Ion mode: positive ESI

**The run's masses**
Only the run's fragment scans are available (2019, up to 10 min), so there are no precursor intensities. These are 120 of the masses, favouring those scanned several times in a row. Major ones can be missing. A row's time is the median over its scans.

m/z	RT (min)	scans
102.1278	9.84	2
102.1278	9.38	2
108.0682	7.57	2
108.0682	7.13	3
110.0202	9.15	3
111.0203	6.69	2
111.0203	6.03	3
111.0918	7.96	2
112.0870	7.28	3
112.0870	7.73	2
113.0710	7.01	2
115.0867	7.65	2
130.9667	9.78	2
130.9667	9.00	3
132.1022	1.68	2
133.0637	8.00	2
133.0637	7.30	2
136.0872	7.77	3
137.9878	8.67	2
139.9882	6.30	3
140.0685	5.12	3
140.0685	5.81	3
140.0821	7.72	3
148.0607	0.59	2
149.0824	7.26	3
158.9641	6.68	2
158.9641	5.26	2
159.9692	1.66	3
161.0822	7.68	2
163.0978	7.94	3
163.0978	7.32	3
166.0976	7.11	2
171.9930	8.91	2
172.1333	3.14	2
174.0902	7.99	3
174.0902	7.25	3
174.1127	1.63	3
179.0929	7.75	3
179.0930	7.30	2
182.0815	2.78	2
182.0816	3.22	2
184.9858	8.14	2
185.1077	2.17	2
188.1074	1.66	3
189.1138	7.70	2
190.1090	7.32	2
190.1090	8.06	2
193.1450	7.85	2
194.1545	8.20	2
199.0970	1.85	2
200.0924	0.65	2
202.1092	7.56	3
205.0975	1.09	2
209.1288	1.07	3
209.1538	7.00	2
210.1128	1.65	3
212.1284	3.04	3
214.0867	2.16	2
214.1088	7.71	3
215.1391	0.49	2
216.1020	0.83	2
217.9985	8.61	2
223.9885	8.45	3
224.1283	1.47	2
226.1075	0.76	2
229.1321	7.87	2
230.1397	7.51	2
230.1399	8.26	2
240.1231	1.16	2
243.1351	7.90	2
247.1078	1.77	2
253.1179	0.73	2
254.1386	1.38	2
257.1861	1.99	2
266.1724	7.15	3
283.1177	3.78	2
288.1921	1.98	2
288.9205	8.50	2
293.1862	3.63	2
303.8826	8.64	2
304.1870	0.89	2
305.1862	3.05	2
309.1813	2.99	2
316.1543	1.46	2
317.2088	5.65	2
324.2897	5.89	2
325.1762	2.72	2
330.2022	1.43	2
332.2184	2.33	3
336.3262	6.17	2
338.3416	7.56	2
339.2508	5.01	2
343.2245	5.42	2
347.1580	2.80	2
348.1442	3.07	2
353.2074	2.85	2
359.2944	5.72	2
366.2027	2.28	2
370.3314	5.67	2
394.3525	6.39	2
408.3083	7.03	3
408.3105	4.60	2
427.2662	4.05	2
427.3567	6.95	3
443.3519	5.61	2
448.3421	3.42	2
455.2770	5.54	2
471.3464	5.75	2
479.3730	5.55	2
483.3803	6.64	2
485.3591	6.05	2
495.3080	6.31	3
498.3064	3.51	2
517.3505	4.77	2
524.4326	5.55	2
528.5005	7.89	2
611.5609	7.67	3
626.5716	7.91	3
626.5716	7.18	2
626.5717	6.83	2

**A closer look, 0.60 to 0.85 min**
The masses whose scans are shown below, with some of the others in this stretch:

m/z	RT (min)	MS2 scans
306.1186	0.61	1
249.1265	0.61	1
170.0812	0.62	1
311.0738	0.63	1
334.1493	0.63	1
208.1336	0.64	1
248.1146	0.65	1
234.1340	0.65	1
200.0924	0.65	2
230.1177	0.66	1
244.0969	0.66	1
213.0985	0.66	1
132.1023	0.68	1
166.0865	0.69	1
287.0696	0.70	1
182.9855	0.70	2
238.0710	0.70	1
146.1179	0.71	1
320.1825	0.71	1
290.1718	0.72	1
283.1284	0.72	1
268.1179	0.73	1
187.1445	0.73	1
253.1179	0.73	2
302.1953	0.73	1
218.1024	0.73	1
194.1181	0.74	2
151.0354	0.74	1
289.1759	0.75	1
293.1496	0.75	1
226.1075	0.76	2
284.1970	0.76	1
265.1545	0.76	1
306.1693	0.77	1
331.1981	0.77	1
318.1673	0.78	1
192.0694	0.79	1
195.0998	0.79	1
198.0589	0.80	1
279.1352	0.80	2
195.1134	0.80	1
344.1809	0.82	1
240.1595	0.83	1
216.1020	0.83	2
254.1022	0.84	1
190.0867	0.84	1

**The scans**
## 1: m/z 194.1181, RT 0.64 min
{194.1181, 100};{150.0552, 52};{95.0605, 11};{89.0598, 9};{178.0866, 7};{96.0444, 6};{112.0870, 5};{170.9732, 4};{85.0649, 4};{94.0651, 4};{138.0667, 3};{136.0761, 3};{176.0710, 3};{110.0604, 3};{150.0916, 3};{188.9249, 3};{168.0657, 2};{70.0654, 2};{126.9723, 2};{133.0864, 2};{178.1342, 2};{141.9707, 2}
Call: Best ion formula, uncertain: C11H16NO2+. This scan alone may not settle the call. Confidence 0.72.
Peak formulas, by exact mass:
  m/z 70.0654 C4H8N+ loss of C7H8O2
  m/z 85.0649 C5H9O+ loss of C6H7NO
  m/z 94.0651 C6H8N+ loss of C5H8O2
  m/z 96.0444 C5H6NO+ loss of C6H10O
  m/z 110.0604 C6H8NO+ loss of C5H8O
  m/z 136.0761 C8H10NO+ loss of C3H6O
  m/z 150.0552 C8H8NO2+ loss of C3H8
  m/z 150.0916 C9H12NO+ loss of C2H4O
  m/z 178.0866 C10H12NO2+ loss of CH4
  m/z 194.1181 C11H16NO2+ precursor
Ranked candidates for C11H15NO2 [M+H]+:
  4-(Diethylamino)benzoic acid, CCN(CC)c1ccc(C(=O)O)cc1: 15%
  not listed: 85%

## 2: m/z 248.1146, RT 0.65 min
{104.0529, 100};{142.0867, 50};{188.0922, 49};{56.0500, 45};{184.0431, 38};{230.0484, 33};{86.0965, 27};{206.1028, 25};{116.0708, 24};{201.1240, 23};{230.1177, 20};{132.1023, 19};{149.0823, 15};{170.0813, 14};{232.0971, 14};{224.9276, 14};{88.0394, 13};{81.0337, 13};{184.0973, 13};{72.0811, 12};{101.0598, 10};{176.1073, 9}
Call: Tentatively Methionylproline, CSCCC(N)C(=O)N1CCCC1C(=O)O or a related isomer (C10H18N2O3S, [M+H]+). Confidence 0.65. Likely class: Carboxylic acids and derivatives. What was isolated is the M+1 isotope of that ion.

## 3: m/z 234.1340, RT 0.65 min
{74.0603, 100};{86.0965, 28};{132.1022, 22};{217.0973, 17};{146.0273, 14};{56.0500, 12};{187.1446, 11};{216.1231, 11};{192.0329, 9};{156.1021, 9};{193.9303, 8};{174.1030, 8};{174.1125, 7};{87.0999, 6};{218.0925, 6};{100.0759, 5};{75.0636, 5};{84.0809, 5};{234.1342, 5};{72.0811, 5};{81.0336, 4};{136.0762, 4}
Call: C10H20NO5+; most likely C10H19NO5 as [M+H]+. No structure assigned. Confidence 0.88.
Peak formulas, by exact mass:
  m/z 56.0500 C3H6N+ loss of C7H14O5
  m/z 72.0811 C4H10N+ loss of C6H10O5
  m/z 74.0603 C3H8NO+ loss of C7H12O4
  m/z 81.0336 C5H5O+
  m/z 84.0809 C5H10N+ loss of C5H10O5
  m/z 86.0965 C5H12N+ loss of C5H8O5
  m/z 100.0759 C5H10NO+ loss of C5H10O4
  m/z 132.1022 C6H14NO2+ loss of C4H6O3
  m/z 136.0762 C8H10NO+
  m/z 156.1021 C8H14NO2+ loss of C2H6O3
  m/z 174.1125 C8H16NO3+ loss of C2H4O2
  m/z 216.1231 C10H18NO4+ loss of H2O
  m/z 234.1342 C10H20NO5+ precursor

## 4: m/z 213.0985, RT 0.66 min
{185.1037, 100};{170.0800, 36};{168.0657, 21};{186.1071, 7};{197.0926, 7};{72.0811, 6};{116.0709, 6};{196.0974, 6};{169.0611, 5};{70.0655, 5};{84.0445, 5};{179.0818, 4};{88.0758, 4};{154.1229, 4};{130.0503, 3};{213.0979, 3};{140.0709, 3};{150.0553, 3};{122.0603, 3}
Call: C8H13N4O3+; most likely C8H12N4O3 as [M+H]+. No structure assigned. Confidence 0.92.
Peak formulas, by exact mass:
  m/z 70.0655 C4H8N+ loss of C4H5N3O3
  m/z 72.0811 C4H10N+ loss of C4H3N3O3
  m/z 84.0445 C4H6NO+ loss of C4H7N3O2
  m/z 88.0758 C4H10NO+ loss of C4H3N3O2
  m/z 116.0709 C5H10NO2+ loss of C3H3N3O
  m/z 169.0611 C7H9N2O3+ loss of CH4N2
  m/z 170.0800 C6H10N4O2+•
  m/z 185.1037 C7H13N4O2+ loss of CO
  m/z 213.0979 C8H13N4O3+ precursor
Ranked candidates for C8H12N4O3 [M+H]+:
  CN(C=O)c1c(N)n(C)c(=O)n(C)c1=O: 48%
  not listed: 52%

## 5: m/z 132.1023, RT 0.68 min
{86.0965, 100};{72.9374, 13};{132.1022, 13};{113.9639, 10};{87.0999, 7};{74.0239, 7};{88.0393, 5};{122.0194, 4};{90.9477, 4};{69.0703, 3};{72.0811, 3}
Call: Composition C6H14NO2+; not identified further. Confidence 1.00. Likely class: Carboxylic acids and derivatives. Possibly formed in the source.
Peak formulas, by exact mass:
  m/z 74.0239 C2H4NO2+ loss of C4H10
  m/z 86.0965 C5H12N+ loss of CH2O2
  m/z 88.0393 C3H6NO2+ loss of C3H8
  m/z 132.1022 C6H14NO2+ precursor

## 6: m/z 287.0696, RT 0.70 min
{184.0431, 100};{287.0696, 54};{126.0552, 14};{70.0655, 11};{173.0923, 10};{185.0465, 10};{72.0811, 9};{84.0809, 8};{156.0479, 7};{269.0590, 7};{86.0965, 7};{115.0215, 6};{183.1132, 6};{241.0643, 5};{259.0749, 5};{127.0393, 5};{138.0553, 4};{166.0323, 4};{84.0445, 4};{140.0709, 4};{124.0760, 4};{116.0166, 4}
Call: Composition C11H15N2O5S+; not identified further. Confidence 0.99.
Peak formulas, by exact mass:
  m/z 70.0655 C4H8N+
  m/z 72.0811 C4H10N+
  m/z 84.0809 C5H10N+
  m/z 86.0965 C5H12N+
  m/z 115.0215 C5H7OS+ loss of C6H8N2O4
  m/z 126.0552 C6H8NO2+ loss of C5H7NO3S
  m/z 127.0393 C6H7O3+ loss of C5H8N2O2S
  m/z 156.0479 C7H10NOS+ loss of C4H5NO4
  m/z 173.0923 C7H13N2O3+ loss of C4H2O2S
  m/z 183.1132 C9H15N2O2+ loss of C2O3S
  m/z 184.0431 C8H10NO2S+ loss of C3H5NO3
  m/z 241.0643 C10H13N2O3S+ loss of CH2O2
  m/z 259.0749 C10H15N2O4S+ loss of CO
  m/z 269.0590 C11H13N2O4S+ loss of H2O
  m/z 287.0696 C11H15N2O5S+ precursor

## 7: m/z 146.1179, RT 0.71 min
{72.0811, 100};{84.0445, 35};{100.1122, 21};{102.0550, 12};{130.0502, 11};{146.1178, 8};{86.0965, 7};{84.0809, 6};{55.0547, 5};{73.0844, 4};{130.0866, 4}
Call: Composition C7H16NO2+; not identified further. Confidence 0.99.
Peak formulas, by exact mass:
  m/z 55.0547 C4H7+ loss of C3H9NO2
  m/z 72.0811 C4H10N+ loss of C3H6O2
  m/z 84.0445 C4H6NO+
  m/z 84.0809 C5H10N+ loss of C2H6O2
  m/z 86.0965 C5H12N+ loss of C2H4O2
  m/z 100.1122 C6H14N+ loss of CH2O2
  m/z 102.0550 C4H8NO2+ loss of C3H8
  m/z 146.1178 C7H16NO2+ precursor

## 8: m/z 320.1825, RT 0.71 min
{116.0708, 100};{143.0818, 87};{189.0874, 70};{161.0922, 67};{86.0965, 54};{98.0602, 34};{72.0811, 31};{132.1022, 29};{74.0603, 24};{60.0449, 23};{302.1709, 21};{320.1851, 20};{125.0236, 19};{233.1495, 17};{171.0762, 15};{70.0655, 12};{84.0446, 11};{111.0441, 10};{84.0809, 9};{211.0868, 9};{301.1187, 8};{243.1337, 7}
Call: C13H26N3O6+; most likely C13H25N3O6 as [M+H]+. No structure assigned. Confidence 0.96. Likely class: Carboxylic acids and derivatives.
Peak formulas, by exact mass:
  m/z 60.0449 C2H6NO+
  m/z 70.0655 C4H8N+
  m/z 72.0811 C4H10N+
  m/z 74.0603 C3H8NO+
  m/z 84.0446 C4H6NO+
  m/z 84.0809 C5H10N+
  m/z 86.0965 C5H12N+
  m/z 98.0602 C5H8NO+
  m/z 111.0441 C6H7O2+
  m/z 116.0708 C5H10NO2+
  m/z 125.0236 C6H5O3+
  m/z 132.1022 C6H14NO2+ loss of C7H12N2O4
  m/z 143.0818 C6H11N2O2+ loss of C7H15NO4
  m/z 161.0922 C6H13N2O3+ loss of C7H13NO3
  m/z 171.0762 C7H11N2O3+ loss of C6H15NO3
  m/z 189.0874 C7H13N2O4+ loss of C6H13NO2
  m/z 233.1495 C10H21N2O4+ loss of C3H5NO2
  m/z 243.1337 C11H19N2O4+ loss of C2H7NO2
  m/z 302.1709 C13H24N3O5+ loss of H2O
  m/z 320.1851 C13H26N3O6+ precursor
Ranked candidates for C13H25N3O6 [M+H]+:
  Ser-Thr-Ile, CCC(C)C(NC(=O)C(NC(=O)C(N)CO)C(C)O)C(=O)O: 10%
  Ser-Thr-Leu, CC(C)CC(NC(=O)C(NC(=O)C(N)CO)C(C)O)C(=O)O: 10%
  not listed: 80%

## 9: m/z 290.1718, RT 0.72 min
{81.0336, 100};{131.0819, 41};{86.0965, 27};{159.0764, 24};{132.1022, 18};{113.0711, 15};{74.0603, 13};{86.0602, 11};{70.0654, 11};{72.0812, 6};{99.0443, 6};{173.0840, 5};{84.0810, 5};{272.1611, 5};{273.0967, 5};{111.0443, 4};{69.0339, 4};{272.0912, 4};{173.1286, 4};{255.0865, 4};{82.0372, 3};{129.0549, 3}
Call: C12H24N3O5+; most likely C12H23N3O5 as [M+H]+. No structure assigned. Confidence 0.94.
Peak formulas, by exact mass:
  m/z 69.0339 C4H5O+
  m/z 70.0654 C4H8N+
  m/z 72.0812 C4H10N+
  m/z 74.0603 C3H8NO+
  m/z 81.0336 C5H5O+
  m/z 84.0810 C5H10N+
  m/z 86.0602 C4H8NO+
  m/z 86.0965 C5H12N+
  m/z 99.0443 C5H7O2+ loss of C7H17N3O3
  m/z 111.0443 C6H7O2+ loss of C6H17N3O3
  m/z 113.0711 C5H9N2O+ loss of C7H15NO4
  m/z 131.0819 C5H11N2O2+ loss of C7H13NO3
  m/z 132.1022 C6H14NO2+ loss of C6H10N2O3
  m/z 159.0764 C6H11N2O3+ loss of C6H13NO2
  m/z 272.1611 C12H22N3O4+ loss of H2O

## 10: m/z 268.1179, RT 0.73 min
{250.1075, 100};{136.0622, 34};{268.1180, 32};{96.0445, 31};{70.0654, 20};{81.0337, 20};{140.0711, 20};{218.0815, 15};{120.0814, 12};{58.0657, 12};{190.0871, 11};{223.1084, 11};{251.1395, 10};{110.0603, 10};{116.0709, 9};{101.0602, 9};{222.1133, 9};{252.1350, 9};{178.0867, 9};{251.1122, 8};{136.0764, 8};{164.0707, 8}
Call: C13H18NO5+; most likely C13H17NO5 as [M+H]+. No structure assigned. Confidence 0.94.
Peak formulas, by exact mass:
  m/z 58.0657 C3H8N+
  m/z 70.0654 C4H8N+ loss of C9H10O5
  m/z 81.0337 C5H5O+ loss of C8H13NO4
  m/z 96.0445 C5H6NO+ loss of C8H12O4
  m/z 101.0602 C5H9O2+ loss of C8H9NO3
  m/z 110.0603 C6H8NO+ loss of C7H10O4
  m/z 116.0709 C5H10NO2+ loss of C8H8O3
  m/z 120.0814 C8H10N+ loss of C5H8O5
  m/z 136.0764 C8H10NO+ loss of C5H8O4
  m/z 140.0711 C7H10NO2+ loss of C6H8O3
  m/z 164.0707 C9H10NO2+ loss of C4H8O3
  m/z 178.0867 C10H12NO2+ loss of C3H6O3
  m/z 190.0871 C11H12NO2+ loss of C2H6O3
  m/z 218.0815 C12H12NO3+
  m/z 222.1133 C12H16NO3+ loss of CH2O2
  m/z 250.1075 C13H16NO4+ loss of H2O
  m/z 268.1180 C13H18NO5+ precursor
Ranked candidates for C13H17NO5 [M+H]+:
  COCCCN1CC23C=CC(O2)C(C(=O)O)C3C1=O: 45%
  not listed: 55%

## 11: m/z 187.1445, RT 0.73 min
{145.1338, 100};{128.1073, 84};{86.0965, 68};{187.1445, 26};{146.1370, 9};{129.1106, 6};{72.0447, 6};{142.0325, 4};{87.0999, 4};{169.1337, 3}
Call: N-(5-acetamidopentyl)acetamide, C9H18N2O2, [M+H]+, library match (level 2). SMILES CC(=O)NCCCCCNC(C)=O.
Peak formulas, by exact mass:
  m/z 72.0447 C3H6NO+ loss of C6H13NO
  m/z 86.0965 C5H12N+ loss of C4H7NO2
  m/z 128.1073 C7H14NO+ (*CCCCCNC(C)=O)
  m/z 145.1338 C7H17N2O+ loss of C2H2O
  m/z 169.1337 C9H17N2O+ loss of H2O
  m/z 187.1445 C9H19N2O2+ precursor

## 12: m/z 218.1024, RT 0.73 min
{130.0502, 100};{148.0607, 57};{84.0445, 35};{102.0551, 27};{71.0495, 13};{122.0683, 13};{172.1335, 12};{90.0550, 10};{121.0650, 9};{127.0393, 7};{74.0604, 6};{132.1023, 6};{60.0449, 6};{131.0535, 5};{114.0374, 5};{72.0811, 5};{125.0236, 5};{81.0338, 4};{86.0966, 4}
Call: C9H16NO5+; most likely C9H15NO5 as [M+H]+. No structure assigned. Confidence 0.95. Likely class: Carboxylic acids and derivatives.
Peak formulas, by exact mass:
  m/z 60.0449 C2H6NO+ loss of C7H10O4
  m/z 71.0495 C4H7O+ loss of C5H9NO4
  m/z 72.0811 C4H10N+ loss of C5H6O5
  m/z 74.0604 C3H8NO+ loss of C6H8O4
  m/z 84.0445 C4H6NO+ loss of C5H10O4
  m/z 90.0550 C3H8NO2+ loss of C6H8O3
  m/z 102.0551 C4H8NO2+ loss of C5H8O3
  m/z 121.0650 C8H9O+
  m/z 125.0236 C6H5O3+
  m/z 127.0393 C6H7O3+ loss of C3H9NO2
  m/z 130.0502 C5H8NO3+ loss of C4H8O2
  m/z 132.1023 C6H14NO2+ loss of C3H2O3
  m/z 148.0607 C5H10NO4+ loss of C4H6O
Ranked candidates for C9H15NO5 [M+H]+:
  2-(butanoylamino)pentanedioic acid, CCCC(=O)NC(CCC(=O)O)C(=O)O: 42%
  not listed: 58%

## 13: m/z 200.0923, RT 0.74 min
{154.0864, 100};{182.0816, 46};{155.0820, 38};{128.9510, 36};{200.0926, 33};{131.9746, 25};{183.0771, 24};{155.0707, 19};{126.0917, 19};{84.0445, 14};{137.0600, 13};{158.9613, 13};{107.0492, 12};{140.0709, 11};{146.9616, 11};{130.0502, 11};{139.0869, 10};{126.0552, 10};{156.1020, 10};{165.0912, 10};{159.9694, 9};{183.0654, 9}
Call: Elutes with scan 12, and together they fit one molecule, C9H15NO5, as [M+H]+ there and [M+H-H2O]+ here. That would make the ion C9H14NO4+.
Peak formulas, by exact mass:
  m/z 84.0445 C4H6NO+ loss of C5H8O3
  m/z 107.0492 C7H7O+ loss of C2H7NO3
  m/z 126.0552 C6H8NO2+ loss of C3H6O2
  m/z 126.0917 C7H12NO+ loss of C2H2O3
  m/z 130.0502 C5H8NO3+ loss of C4H6O
  m/z 137.0600 C8H9O2+ loss of CH5NO2
  m/z 140.0709 C7H10NO2+ loss of C2H4O2
  m/z 154.0864 C8H12NO2+ loss of CH2O2
  m/z 155.0707 C8H11O3+ loss of CH3NO
  m/z 156.1020 C8H14NO2+ loss of CO2
  m/z 182.0816 C9H12NO3+ loss of H2O
  m/z 183.0654 C9H11O4+ loss of NH3
  m/z 200.0926 C9H14NO4+ precursor

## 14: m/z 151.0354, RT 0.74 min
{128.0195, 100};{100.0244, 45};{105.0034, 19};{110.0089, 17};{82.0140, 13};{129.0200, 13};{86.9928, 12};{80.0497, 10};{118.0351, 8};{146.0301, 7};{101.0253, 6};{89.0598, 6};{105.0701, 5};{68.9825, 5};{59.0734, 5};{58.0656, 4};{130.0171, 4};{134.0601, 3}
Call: Probably not a sample metabolite as such: magnesium adduct ion, MgC5H7N2O2+. Confidence 0.79.

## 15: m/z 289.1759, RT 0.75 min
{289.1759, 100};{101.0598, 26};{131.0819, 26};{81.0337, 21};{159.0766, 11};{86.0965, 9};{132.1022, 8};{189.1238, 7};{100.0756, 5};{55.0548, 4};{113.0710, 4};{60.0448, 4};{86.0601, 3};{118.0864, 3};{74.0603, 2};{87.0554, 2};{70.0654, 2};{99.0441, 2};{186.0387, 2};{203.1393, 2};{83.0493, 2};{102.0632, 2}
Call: Composition C13H25N2O5+; not identified further. Confidence 0.93. Likely class: Carboxylic acids and derivatives.
Peak formulas, by exact mass:
  m/z 55.0548 C4H7+
  m/z 60.0448 C2H6NO+
  m/z 70.0654 C4H8N+
  m/z 74.0603 C3H8NO+
  m/z 81.0337 C5H5O+
  m/z 83.0493 C5H7O+
  m/z 86.0601 C4H8NO+
  m/z 86.0965 C5H12N+
  m/z 87.0554 C3H7N2O+
  m/z 99.0441 C5H7O2+ loss of C8H18N2O3
  m/z 100.0756 C5H10NO+ loss of C8H15NO4
  m/z 101.0598 C5H9O2+ loss of C8H16N2O3
  m/z 113.0710 C5H9N2O+ loss of C8H16O4
  m/z 118.0864 C5H12NO2+ loss of C8H13NO3
  m/z 131.0819 C5H11N2O2+ loss of C8H14O3
  m/z 132.1022 C6H14NO2+ loss of C7H11NO3
  m/z 159.0766 C6H11N2O3+ loss of C7H14O2
  m/z 189.1238 C8H17N2O3+ loss of C5H8O2
  m/z 203.1393 C9H19N2O3+ loss of C4H6O2
  m/z 289.1759 C13H25N2O5+ precursor

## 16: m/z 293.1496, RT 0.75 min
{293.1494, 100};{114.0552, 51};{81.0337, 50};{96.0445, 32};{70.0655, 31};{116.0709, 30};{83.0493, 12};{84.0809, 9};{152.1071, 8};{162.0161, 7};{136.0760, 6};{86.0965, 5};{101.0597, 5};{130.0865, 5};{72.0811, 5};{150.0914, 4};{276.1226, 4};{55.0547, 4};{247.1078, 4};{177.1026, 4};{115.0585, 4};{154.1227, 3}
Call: Best ion formula, uncertain: C15H21N2O4+. Another ion of the same compound would help confirm this. Confidence 0.62.
Peak formulas, by exact mass:
  m/z 55.0547 C4H7+
  m/z 70.0655 C4H8N+
  m/z 72.0811 C4H10N+
  m/z 81.0337 C5H5O+
  m/z 83.0493 C5H7O+
  m/z 84.0809 C5H10N+
  m/z 86.0965 C5H12N+
  m/z 96.0445 C5H6NO+ loss of C10H15NO3
  m/z 101.0597 C5H9O2+ loss of C10H12N2O2
  m/z 114.0552 C5H8NO2+ loss of C10H13NO2
  m/z 116.0709 C5H10NO2+ loss of C10H11NO2
  m/z 130.0865 C6H12NO2+ loss of C9H9NO2
  m/z 136.0760 C8H10NO+ loss of C7H11NO3
  m/z 150.0914 C9H12NO+ loss of C6H9NO3
  m/z 152.1071 C9H14NO+ loss of C6H7NO3
  m/z 154.1227 C9H16NO+ loss of C6H5NO3
  m/z 177.1026 C10H13N2O+ loss of C5H8O3
  m/z 247.1078 C13H15N2O3+ loss of C2H6O
  m/z 276.1226 C15H18NO4+ loss of NH3
  m/z 293.1494 C15H21N2O4+ precursor

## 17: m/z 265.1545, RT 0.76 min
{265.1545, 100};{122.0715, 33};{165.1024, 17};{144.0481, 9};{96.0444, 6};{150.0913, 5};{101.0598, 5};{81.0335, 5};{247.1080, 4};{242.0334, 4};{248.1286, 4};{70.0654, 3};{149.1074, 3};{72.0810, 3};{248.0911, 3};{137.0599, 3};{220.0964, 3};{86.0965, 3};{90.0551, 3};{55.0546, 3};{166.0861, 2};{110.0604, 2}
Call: Composition C14H21N2O3+; not identified further. This scan alone may not settle the call.

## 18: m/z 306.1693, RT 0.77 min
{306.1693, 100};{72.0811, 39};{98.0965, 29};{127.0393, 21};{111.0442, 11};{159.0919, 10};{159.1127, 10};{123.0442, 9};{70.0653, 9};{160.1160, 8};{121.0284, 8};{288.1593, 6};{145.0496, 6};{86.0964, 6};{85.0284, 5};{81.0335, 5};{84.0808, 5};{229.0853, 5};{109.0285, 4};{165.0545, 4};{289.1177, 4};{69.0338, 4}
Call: Neutral losses: H2O to 288.1593. Tentative formulas, best first: C17H24NO4+, score 0.75. Top candidate: [M+H]+ of C17H23NO4. If C17H24NO4+: peaks explained: 288.1593 C17H22NO3+, 229.0853 C14H13O3+, 165.0545 C9H9O3+, 145.0496 C6H9O4+, 127.0393 C6H7O3+, 123.0442 C7H7O2+, 121.0284 C7H5O2+, 111.0442 C6H7O2+, 109.0285 C6H5O2+, 98.0965 C6H12N+, 86.0964 C5H12N+, 85.0284 C4H5O2+, 84.0808 C5H10N+, 81.0335 C5H5O+, 72.0811 C4H10N+, 70.0653 C4H8N+, 69.0338 C4H5O+. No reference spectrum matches.

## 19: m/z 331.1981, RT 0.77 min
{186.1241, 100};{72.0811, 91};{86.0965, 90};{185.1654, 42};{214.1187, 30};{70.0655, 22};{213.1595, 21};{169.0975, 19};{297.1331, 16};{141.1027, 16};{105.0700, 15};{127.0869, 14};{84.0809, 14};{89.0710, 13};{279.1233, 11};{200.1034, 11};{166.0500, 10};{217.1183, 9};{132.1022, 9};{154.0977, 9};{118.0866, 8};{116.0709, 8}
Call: Tentatively Asn-Val-Val, CC(C)C(NC(=O)C(NC(=O)C(N)CC(N)=O)C(C)C)C(=O)O or a related isomer (C14H26N4O5, [M+H]+). Confidence 0.52. Likely class: Polypeptides.
Peak formulas, by exact mass:
  m/z 70.0655 C4H8N+
  m/z 72.0811 C4H10N+
  m/z 84.0809 C5H10N+
  m/z 86.0965 C5H12N+
  m/z 89.0710 C3H9N2O+
  m/z 105.0700 C8H9+
  m/z 116.0709 C5H10NO2+
  m/z 118.0866 C5H12NO2+
  m/z 127.0869 C6H11N2O+
  m/z 132.1022 C6H14NO2+ loss of C8H13N3O3
  m/z 141.1027 C7H13N2O+ loss of C7H14N2O4
  m/z 154.0977 C7H12N3O+ loss of C7H15NO4
  m/z 166.0500 C8H8NO3+
  m/z 169.0975 C8H13N2O2+ loss of C6H14N2O3
  m/z 185.1654 C10H21N2O+ loss of C4H6N2O4
  m/z 186.1241 C8H16N3O2+ loss of C6H11NO3
  m/z 200.1034 C8H14N3O3+ loss of C6H13NO2
  m/z 213.1595 C11H21N2O2+ loss of C3H6N2O3
  m/z 214.1187 C9H16N3O3+ loss of C5H11NO2
  m/z 217.1183 C9H17N2O4+ loss of C5H10N2O
Ranked candidates for C14H26N4O5 [M+H]+:
  Asn-Val-Val, CC(C)C(NC(=O)C(NC(=O)C(N)CC(N)=O)C(C)C)C(=O)O: 37%
  not listed: 63%

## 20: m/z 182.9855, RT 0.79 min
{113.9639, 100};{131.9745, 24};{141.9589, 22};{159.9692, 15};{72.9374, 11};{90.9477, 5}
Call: Reads as inorganic or metal-containing ion. Confidence 0.80.

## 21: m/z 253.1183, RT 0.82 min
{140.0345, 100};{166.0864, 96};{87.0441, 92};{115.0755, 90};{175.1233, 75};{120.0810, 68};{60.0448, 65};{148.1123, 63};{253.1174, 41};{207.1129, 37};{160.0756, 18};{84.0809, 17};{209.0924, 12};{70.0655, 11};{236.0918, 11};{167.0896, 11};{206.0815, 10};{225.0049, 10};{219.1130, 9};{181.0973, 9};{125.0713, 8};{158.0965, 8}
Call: Likely Ser-phe, NC(CO)C(=O)NC(Cc1ccccc1)C(=O)O or a close isomer (C12H16N2O4, [M+H]+). Confidence 0.76. Likely class: Carboxylic acids and derivatives.
Peak formulas, by exact mass:
  m/z 60.0448 C2H6NO+ loss of C10H11NO3
  m/z 70.0655 C4H8N+ loss of C8H9NO4
  m/z 84.0809 C5H10N+ loss of C7H7NO4
  m/z 87.0441 C4H7O2+ loss of C8H10N2O2
  m/z 115.0755 C6H11O2+ loss of C6H6N2O2
  m/z 120.0810 C8H10N+ loss of C4H7NO4
  m/z 125.0713 C6H9N2O+ loss of C6H8O3
  m/z 140.0345 C6H6NO3+ loss of C6H11NO
  m/z 148.1123 C10H14N+ loss of C2H3NO4
  m/z 158.0965 C11H12N+ loss of CH5NO4
  m/z 160.0756 C10H10NO+ loss of C2H7NO3
  m/z 166.0864 C9H12NO2+ loss of C3H5NO2
  m/z 175.1233 C11H15N2+ loss of CH2O4
  m/z 181.0973 C9H13N2O2+ loss of C3H4O2
  m/z 206.0815 C11H12NO3+ loss of CH5NO
  m/z 207.1129 C11H15N2O2+ loss of CH2O2
  m/z 209.0924 C10H13N2O3+ loss of C2H4O
  m/z 236.0918 C12H14NO4+ loss of NH3
  m/z 253.1174 C12H17N2O4+ precursor
Ranked candidates for C12H16N2O4 [M+H]+:
  Ser-phe, NC(CO)C(=O)NC(Cc1ccccc1)C(=O)O: 46%
  not listed: 54%

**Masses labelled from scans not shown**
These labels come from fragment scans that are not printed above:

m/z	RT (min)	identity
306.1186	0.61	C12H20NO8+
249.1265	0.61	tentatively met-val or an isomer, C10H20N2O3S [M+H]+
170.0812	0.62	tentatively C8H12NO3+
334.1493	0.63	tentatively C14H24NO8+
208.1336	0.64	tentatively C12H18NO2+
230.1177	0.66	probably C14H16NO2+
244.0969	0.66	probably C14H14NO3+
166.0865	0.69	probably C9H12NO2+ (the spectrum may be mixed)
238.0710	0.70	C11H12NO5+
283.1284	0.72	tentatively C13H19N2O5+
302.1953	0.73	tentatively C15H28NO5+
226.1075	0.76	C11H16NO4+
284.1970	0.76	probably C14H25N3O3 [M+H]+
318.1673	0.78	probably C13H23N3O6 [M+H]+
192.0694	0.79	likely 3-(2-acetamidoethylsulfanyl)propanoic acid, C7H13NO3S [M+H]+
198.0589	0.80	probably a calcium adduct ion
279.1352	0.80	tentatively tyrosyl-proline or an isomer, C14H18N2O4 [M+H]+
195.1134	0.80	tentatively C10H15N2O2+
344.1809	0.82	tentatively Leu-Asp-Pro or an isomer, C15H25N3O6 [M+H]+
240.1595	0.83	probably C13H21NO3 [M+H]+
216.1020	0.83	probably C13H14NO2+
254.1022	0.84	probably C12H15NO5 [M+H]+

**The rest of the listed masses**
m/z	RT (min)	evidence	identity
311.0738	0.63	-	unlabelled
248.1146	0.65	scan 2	perhaps an isotope peak of C10H19N2O3S+
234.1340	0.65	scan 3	probably C10H19NO5 [M+H]+
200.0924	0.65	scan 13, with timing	probably [M+H-H2O]+ of the molecule that gives 218.1024 (C9H15NO5)
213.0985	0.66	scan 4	probably C8H12N4O3 [M+H]+
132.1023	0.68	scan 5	C6H14NO2+
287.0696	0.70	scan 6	C11H15N2O5S+
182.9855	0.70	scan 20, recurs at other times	probably an inorganic or metal-containing ion (perhaps background, or a peak's tail)
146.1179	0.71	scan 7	C7H16NO2+
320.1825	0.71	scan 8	probably C13H25N3O6 [M+H]+
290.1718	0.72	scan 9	probably C12H23N3O5 [M+H]+
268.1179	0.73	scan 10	probably C13H17NO5 [M+H]+
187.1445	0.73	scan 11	putatively N-(5-acetamidopentyl)acetamide, C9H18N2O2 [M+H]+
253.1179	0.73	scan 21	likely Ser-phe or an isomer, C12H16N2O4 [M+H]+
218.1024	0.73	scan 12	probably C9H15NO5 [M+H]+
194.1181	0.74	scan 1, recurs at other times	tentatively C11H16NO2+ (perhaps background, or a peak's tail)
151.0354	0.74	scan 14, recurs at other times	probably a magnesium adduct ion (perhaps background, or a peak's tail)
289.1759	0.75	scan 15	C13H25N2O5+
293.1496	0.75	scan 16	tentatively C15H21N2O4+
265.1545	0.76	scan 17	probably C14H21N2O3+
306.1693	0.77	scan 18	unlabelled
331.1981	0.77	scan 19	tentatively Asn-Val-Val or an isomer, C14H26N4O5 [M+H]+
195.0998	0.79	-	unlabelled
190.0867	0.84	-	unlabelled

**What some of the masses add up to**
- At 0.73 min, 2 masses probably come from one molecule, C9H15NO5: 218.1024 [M+H]+ and 200.0924 [M+H-H2O]+.